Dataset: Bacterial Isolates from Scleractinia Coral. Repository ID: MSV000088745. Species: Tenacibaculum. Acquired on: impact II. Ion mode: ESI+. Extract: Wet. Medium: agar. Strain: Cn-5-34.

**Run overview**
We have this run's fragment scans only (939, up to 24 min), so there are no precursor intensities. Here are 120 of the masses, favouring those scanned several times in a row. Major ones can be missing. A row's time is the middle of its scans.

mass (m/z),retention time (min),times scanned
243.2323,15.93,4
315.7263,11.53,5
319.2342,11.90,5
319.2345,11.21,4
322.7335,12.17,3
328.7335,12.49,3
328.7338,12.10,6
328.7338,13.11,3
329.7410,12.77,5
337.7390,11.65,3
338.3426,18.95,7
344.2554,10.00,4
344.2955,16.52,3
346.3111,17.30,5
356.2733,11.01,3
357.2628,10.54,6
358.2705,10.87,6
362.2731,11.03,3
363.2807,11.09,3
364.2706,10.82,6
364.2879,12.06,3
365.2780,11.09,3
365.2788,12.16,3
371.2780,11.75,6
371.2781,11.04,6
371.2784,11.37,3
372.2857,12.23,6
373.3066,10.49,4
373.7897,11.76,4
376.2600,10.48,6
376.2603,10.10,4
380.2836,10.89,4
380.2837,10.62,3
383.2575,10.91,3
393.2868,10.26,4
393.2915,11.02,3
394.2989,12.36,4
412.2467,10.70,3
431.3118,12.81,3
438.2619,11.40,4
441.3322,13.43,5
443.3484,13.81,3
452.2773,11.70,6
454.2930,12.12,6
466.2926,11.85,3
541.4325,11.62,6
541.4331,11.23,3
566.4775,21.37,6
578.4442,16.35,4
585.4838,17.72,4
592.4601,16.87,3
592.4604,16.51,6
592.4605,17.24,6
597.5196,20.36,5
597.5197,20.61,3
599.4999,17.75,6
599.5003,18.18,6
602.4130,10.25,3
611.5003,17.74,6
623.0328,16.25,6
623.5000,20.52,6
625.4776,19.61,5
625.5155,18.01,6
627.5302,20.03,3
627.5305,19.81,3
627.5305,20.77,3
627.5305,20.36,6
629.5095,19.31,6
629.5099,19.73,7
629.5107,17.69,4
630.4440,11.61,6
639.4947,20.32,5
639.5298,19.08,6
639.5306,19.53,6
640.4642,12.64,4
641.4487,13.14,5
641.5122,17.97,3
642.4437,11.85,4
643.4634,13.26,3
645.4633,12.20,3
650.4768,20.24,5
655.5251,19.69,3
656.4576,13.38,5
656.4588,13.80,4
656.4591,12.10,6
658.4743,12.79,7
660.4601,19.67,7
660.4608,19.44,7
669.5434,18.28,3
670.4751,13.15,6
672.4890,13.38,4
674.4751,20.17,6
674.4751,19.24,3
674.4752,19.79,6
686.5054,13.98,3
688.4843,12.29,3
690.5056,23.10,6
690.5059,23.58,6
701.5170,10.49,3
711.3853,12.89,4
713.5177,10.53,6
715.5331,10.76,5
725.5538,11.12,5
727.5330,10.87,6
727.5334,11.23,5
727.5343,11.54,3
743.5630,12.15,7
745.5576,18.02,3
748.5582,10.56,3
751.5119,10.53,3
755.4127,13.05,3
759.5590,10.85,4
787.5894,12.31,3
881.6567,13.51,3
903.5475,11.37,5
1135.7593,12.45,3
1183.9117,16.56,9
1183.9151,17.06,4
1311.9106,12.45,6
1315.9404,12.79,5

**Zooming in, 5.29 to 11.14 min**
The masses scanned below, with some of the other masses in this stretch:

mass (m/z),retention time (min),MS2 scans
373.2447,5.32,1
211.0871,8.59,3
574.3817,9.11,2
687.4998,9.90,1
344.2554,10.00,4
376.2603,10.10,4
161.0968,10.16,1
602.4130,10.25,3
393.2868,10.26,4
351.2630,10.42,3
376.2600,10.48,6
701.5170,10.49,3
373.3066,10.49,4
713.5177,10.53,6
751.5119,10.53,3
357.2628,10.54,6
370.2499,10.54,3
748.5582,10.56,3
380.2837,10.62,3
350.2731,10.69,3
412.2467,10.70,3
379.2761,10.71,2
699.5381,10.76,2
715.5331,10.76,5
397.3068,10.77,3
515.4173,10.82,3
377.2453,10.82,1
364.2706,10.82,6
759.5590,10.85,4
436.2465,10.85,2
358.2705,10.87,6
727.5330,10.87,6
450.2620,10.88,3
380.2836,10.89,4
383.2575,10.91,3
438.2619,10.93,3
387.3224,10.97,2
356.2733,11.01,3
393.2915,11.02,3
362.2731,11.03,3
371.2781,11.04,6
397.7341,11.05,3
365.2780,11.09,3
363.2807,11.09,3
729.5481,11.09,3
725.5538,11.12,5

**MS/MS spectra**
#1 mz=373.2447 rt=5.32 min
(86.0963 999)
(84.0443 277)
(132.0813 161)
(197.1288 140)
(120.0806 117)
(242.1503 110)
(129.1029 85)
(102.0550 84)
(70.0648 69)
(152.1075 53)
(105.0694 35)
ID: Ion C17H33N4O5+, likely [M+H]+ of C17H32N4O5; structure open.
Peak formulas, by exact mass:
  242.1503 C11H20N3O3+
  197.1288 C10H17N2O2+
  152.1075 C9H14NO+
  132.0813 C9H10N+
  129.1029 C6H13N2O+
  120.0806 C8H10N+
  102.0550 C4H8NO2+
  86.0963 C5H12N+
  84.0443 C4H6NO+
  70.0648 C4H8N+

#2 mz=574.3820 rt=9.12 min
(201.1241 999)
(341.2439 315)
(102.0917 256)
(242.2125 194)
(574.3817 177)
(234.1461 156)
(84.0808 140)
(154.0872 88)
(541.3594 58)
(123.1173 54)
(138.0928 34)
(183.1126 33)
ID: Ion C27H52N5O8+, likely [M+H]+ of C27H51N5O8; structure open. Class: Fatty Acyls.
Peak formulas, by exact mass:
  574.3817 precursor
  341.2439 C18H33N2O4+
  242.2125 C14H28NO2+
  154.0872 C8H12NO2+
  123.1173 C9H15+
  102.0917 C5H12NO+
  84.0808 C5H10N+
Candidates for C27H51N5O8 [M+H]+, with the chance of each:
  CCC(C)CCCCC(=O)N(O)CCCCCNC(=O)CCC(=O)N(O)CCCCCNC(=O)CCC(=O)NO (in silico) 9%
  CC(C)CCCCCC(=O)N(O)CCCCCNC(=O)CCC(=O)N(O)CCCCCNC(=O)CCC(=O)NO (in silico) 6%
  none of these 85%

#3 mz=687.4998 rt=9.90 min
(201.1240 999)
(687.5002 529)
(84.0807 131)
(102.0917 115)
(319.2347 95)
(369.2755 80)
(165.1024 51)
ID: Ion C34H67N6O8+, likely [M+H]+ of C34H66N6O8; structure open. Class: Fatty Acyls.
Peak formulas, by exact mass:
  687.5002 precursor
  319.2347 C14H31N4O4+
  102.0917 C5H12NO+
  84.0807 C5H10N+
Candidates for C34H66N6O8 [M+H]+, with the chance of each:
  CC(C)CCCCCCCC(=O)N(O)CCCCCNC(=O)CCC(=O)N(O)CCCCCNC(=O)CCC(=O)N(O)CCCCCN (in silico) 14%
  CCCCCCCCCCC(=O)N(O)CCCCCNC(=O)CCC(=O)N(O)CCCCCNC(=O)CCC(=O)N(O)CCCCCN (in silico) 8%
  none of these 78%

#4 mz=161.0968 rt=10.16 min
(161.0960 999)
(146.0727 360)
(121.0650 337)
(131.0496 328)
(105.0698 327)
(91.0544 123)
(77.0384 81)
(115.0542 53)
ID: Ion formula C11H13O+; adduct and structure open.
Peak formulas, by exact mass:
  161.0960 precursor
  146.0727 C10H10O+•
  131.0496 C9H7O+ (C2H6 lost)
  121.0650 C8H9O+ (C3H4 lost)
  115.0542 C9H7+ (C2H6O lost)
  105.0698 C8H9+ (C3H4O lost)
  91.0544 C7H7+ (C4H6O lost)
  77.0384 C6H5+ (C5H8O lost)
Candidates for C11H14O2 [M+H-H2O]+, with the chance of each:
  Methyl isoeugenol, CC=Cc1ccc(OC)c(OC)c1 16%
  none of these 84%

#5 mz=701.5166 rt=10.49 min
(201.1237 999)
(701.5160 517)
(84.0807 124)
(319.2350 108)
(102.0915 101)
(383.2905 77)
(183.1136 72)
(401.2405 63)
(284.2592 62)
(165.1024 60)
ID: Ion C35H69N6O8+, likely [M+H]+ of C35H68N6O8; structure open. Class: Fatty Acyls.
Peak formulas, by exact mass:
  701.5160 precursor
  401.2405 C18H33N4O6+
  284.2592 C17H34NO2+
  183.1136 C9H15N2O2+
  102.0915 C5H12NO+
  84.0807 C5H10N+
Candidates for C35H68N6O8 [M+H]+, with the chance of each:
  CC(C)CCCCCCCCC(=O)N(O)CCCCCNC(=O)CCC(=O)N(O)CCCCCNC(=O)CCC(=O)N(O)CCCCCN (in silico) 12%
  CCCCCCCCCCCC(=O)N(O)CCCCCNC(=O)CCC(=O)N(O)CCCCCNC(=O)CCC(=O)N(O)CCCCCN (in silico) 7%
  none of these 81%

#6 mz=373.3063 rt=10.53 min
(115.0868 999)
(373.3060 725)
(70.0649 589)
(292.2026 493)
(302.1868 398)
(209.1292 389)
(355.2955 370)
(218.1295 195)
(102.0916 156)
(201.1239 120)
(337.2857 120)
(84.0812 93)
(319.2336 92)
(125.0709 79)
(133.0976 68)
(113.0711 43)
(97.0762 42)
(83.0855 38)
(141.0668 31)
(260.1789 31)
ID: Ion C20H41N2O4+, likely [M+H]+ of C20H40N2O4; structure open. Class: Carboxylic acids and derivatives.
Peak formulas, by exact mass:
  373.3060 precursor
  355.2955 C20H39N2O3+ (H2O lost)
  337.2857 C20H37N2O2+ (2 H2O lost)
  133.0976 C5H13N2O2+
  125.0709 C6H9N2O+
  115.0868 C5H11N2O+
  113.0711 C5H9N2O+
  102.0916 C5H12NO+
  97.0762 C5H9N2+
  84.0812 C5H10N+
  70.0649 C4H8N+

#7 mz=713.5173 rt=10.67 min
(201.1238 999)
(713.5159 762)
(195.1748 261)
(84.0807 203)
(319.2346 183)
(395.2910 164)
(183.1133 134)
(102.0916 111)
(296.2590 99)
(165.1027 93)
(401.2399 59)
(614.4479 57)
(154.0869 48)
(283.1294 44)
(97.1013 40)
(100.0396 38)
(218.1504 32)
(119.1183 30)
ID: Best ion formula, uncertain: C36H69N6O8+.
Peak formulas, by exact mass:
  713.5159 precursor
  614.4479 C31H60N5O7+ (C5H9NO lost)
  401.2399 C18H33N4O6+
  395.2910 C22H39N2O4+
  319.2346 C14H31N4O4+
  296.2590 C18H34NO2+
  195.1748 C13H23O+
  183.1133 C9H15N2O2+
  154.0869 C8H12NO2+
  102.0916 C5H12NO+
  84.0807 C5H10N+

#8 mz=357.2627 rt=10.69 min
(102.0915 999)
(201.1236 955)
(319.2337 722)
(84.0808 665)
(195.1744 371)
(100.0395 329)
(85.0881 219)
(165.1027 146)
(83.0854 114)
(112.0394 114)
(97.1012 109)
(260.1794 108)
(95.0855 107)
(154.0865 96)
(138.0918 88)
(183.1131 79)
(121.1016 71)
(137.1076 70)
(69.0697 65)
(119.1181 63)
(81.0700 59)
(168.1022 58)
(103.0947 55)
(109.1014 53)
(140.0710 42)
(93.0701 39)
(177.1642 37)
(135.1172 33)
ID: Small ions: 154.0865 C8H12NO2+, 138.0918 C8H12NO+, 137.1076 C8H13N2+, 121.1016 C9H13+, 119.1181 C5H15N2O+, 112.0394 C5H6NO2+, 109.1014 C8H13+, 100.0395 C4H6NO2+, 97.1012 C7H13+, 95.0855 C7H11+, 84.0808 C5H10N+, 83.0854 C6H11+, 81.0700 C6H9+, 69.0697 C5H9+. Commonly read as 84.0808 (lysine or pipecolate immonium), though other structures fit.

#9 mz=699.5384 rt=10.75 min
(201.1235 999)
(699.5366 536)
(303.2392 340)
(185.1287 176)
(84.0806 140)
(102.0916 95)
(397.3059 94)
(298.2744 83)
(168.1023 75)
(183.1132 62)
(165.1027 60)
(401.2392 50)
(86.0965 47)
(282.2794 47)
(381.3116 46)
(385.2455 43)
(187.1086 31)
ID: Small ions: 102.0916 C5H12NO+, 84.0806 C5H10N+.

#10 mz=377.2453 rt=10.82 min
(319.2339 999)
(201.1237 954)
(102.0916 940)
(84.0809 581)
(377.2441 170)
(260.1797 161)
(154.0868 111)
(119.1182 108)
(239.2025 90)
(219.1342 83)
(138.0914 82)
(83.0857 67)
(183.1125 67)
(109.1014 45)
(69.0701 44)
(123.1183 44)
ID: Small ions: 154.0868 C8H12NO2+, 119.1182 C5H15N2O+, 102.0916 C5H12NO+, 84.0809 C5H10N+, 83.0857 C6H11+. Commonly read as 84.0809 (lysine or pipecolate immonium), though other structures fit.

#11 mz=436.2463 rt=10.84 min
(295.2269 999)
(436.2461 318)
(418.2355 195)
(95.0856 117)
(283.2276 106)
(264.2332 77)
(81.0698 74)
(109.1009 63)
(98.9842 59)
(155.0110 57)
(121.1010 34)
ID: Lipid: LPE 15:2 (C20H38NO7P, [M+H]+).
Peak formulas, by exact mass:
  436.2461 precursor
  418.2355 C20H37NO6P+ (H2O lost)
  295.2269 C18H31O3+
  283.2276 C17H31O3+
  264.2332 C17H30NO+
  155.0110 C3H8O5P+
  109.1009 C8H13+
  98.9842 H4O4P+
  95.0856 C7H11+
  81.0698 C6H9+

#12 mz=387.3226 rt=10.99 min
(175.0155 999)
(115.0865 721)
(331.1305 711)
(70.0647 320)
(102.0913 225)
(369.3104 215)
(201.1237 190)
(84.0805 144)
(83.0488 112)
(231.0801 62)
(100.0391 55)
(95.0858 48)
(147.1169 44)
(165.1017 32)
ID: Ion formula C21H43N2O4+; adduct and structure open. Class: Carboxylic acids and derivatives.
Peak formulas, by exact mass:
  369.3104 C21H41N2O3+ (H2O lost)
  147.1169 C11H15+
  115.0865 C5H11N2O+
  102.0913 C5H12NO+
  100.0391 C4H6NO2+
  95.0858 C7H11+
  84.0805 C5H10N+
  83.0488 C5H7O+
  70.0647 C4H8N+

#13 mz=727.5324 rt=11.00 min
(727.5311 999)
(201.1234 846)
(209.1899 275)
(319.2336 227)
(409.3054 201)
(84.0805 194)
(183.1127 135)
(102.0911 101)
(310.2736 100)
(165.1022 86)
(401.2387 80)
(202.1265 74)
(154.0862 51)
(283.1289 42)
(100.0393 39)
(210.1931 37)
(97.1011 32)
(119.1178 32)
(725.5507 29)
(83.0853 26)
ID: Best ion formula, uncertain: C37H71N6O8+.
Peak formulas, by exact mass:
  727.5311 precursor
  409.3054 C23H41N2O4+
  401.2387 C18H33N4O6+
  319.2336 C14H31N4O4+
  310.2736 C19H36NO2+
  209.1899 C14H25O+
  183.1127 C9H15N2O2+
  154.0862 C8H12NO2+
  102.0911 C5H12NO+
  100.0393 C4H6NO2+
  84.0805 C5H10N+

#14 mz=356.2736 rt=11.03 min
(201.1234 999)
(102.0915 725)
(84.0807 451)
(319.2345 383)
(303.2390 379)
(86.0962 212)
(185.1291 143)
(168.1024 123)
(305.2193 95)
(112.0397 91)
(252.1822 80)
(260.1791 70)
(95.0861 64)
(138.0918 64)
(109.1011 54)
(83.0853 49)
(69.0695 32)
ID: Small ions: 138.0918 C8H12NO+, 112.0397 C5H6NO2+, 109.1011 C8H13+, 95.0861 C7H11+, 86.0962 C5H12N+, 84.0807 C5H10N+. Commonly read as 86.0962 (leucine or isoleucine immonium), 84.0807 (lysine or pipecolate immonium), though other structures fit.

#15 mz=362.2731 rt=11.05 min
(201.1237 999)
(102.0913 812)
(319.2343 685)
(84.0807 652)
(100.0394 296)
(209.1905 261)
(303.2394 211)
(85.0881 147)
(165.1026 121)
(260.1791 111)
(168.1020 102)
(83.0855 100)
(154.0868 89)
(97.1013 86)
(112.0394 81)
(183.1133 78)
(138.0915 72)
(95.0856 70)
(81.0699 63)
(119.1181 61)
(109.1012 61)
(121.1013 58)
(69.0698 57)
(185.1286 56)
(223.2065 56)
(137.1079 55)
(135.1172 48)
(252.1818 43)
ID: Small ions: 154.0868 C8H12NO2+, 137.1079 C8H13N2+, 121.1013 C9H13+, 119.1181 C5H15N2O+, 112.0394 C5H6NO2+, 109.1012 C8H13+, 100.0394 C4H6NO2+, 97.1013 C7H13+, 95.0856 C7H11+, 84.0807 C5H10N+, 83.0855 C6H11+, 81.0699 C6H9+, 69.0698 C5H9+. Commonly read as 84.0807 (lysine or pipecolate immonium), though other structures fit.

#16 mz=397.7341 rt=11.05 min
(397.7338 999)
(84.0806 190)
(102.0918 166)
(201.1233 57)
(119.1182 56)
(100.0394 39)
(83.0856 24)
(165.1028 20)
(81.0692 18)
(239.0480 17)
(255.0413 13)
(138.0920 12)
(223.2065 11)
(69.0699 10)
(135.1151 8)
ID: Small ions: 138.0920 C8H12NO+, 119.1182 C5H15N2O+, 102.0918 C5H12NO+, 100.0394 C4H6NO2+, 84.0806 C5H10N+, 83.0856 C6H11+, 81.0692 C6H9+, 69.0699 C5H9+. Commonly read as 84.0806 (lysine or pipecolate immonium), though other structures fit.

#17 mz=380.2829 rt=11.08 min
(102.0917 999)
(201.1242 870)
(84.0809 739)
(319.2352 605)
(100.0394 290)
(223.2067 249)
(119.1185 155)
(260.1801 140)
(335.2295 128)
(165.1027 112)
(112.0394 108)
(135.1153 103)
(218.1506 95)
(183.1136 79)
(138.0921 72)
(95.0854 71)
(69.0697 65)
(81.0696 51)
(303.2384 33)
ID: Small ions: 138.0921 C8H12NO+, 119.1185 C5H15N2O+, 112.0394 C5H6NO2+, 102.0917 C5H12NO+, 100.0394 C4H6NO2+, 95.0854 C7H11+, 84.0809 C5H10N+, 81.0696 C6H9+, 69.0697 C5H9+. Commonly read as 84.0809 (lysine or pipecolate immonium), though other structures fit.

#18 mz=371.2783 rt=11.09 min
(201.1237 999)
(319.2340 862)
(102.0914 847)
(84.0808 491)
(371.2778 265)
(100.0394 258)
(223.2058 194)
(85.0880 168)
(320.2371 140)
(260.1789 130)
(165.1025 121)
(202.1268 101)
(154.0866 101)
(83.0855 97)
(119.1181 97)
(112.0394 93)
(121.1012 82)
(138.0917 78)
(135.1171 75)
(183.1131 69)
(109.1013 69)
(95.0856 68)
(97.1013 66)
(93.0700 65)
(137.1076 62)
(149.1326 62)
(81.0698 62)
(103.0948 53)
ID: Small ions: 154.0866 C8H12NO2+, 149.1326 C11H17+, 138.0917 C8H12NO+, 137.1076 C8H13N2+, 135.1171 C10H15+, 121.1012 C9H13+, 119.1181 C5H15N2O+, 112.0394 C5H6NO2+, 109.1013 C8H13+, 100.0394 C4H6NO2+, 97.1013 C7H13+, 95.0856 C7H11+, 93.0700 C7H9+, 84.0808 C5H10N+, 83.0855 C6H11+, 81.0698 C6H9+. Commonly read as 84.0808 (lysine or pipecolate immonium), though other structures fit.

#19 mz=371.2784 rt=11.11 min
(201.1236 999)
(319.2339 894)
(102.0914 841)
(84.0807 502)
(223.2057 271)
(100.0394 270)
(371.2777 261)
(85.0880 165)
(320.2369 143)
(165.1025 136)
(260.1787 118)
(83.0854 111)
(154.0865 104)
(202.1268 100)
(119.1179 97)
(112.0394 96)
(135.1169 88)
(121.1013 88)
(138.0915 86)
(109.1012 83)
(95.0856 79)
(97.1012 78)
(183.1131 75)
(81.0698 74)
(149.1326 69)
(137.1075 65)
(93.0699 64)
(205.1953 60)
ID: Small ions: 154.0865 C8H12NO2+, 149.1326 C11H17+, 137.1075 C8H13N2+, 135.1169 C10H15+, 121.1013 C9H13+, 119.1179 C5H15N2O+, 112.0394 C5H6NO2+, 109.1012 C8H13+, 100.0394 C4H6NO2+, 97.1012 C7H13+, 95.0856 C7H11+, 93.0699 C7H9+, 84.0807 C5H10N+, 83.0854 C6H11+, 81.0698 C6H9+. Commonly read as 84.0807 (lysine or pipecolate immonium), though other structures fit.

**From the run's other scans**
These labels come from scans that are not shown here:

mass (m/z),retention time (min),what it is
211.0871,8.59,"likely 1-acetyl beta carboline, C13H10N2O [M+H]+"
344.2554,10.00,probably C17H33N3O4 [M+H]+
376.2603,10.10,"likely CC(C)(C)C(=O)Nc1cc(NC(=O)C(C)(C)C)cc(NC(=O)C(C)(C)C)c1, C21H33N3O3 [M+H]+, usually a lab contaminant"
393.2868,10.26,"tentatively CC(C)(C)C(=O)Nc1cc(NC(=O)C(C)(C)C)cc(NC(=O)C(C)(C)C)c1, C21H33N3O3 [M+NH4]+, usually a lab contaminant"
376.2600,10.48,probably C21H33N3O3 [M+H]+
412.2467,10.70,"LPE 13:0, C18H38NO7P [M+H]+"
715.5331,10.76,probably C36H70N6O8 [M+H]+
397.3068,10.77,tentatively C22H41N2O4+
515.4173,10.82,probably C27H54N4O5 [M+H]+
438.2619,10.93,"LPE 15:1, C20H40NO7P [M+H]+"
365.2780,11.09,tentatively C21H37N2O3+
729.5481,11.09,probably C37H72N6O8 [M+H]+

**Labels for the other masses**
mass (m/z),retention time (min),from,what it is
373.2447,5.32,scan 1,probably C17H32N4O5 [M+H]+
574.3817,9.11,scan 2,probably C27H51N5O8 [M+H]+
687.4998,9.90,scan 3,probably C34H66N6O8 [M+H]+
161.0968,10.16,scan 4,C11H13O+
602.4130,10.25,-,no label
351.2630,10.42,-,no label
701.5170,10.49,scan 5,probably C35H68N6O8 [M+H]+
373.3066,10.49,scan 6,probably C20H40N2O4 [M+H]+
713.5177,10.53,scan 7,tentatively C36H69N6O8+
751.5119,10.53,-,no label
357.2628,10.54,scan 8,no label
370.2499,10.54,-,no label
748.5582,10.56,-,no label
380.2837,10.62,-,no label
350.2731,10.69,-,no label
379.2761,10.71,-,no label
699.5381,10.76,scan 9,no label
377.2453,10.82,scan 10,no label
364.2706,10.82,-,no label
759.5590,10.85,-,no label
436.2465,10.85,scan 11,"LPE 15:2, C20H38NO7P [M+H]+"
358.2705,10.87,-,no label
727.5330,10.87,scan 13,tentatively C37H71N6O8+
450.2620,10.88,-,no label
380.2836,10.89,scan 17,no label
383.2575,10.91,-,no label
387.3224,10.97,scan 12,C21H43N2O4+
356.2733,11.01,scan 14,no label
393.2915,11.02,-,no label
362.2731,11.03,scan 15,no label
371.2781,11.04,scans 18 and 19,no label
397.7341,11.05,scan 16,no label
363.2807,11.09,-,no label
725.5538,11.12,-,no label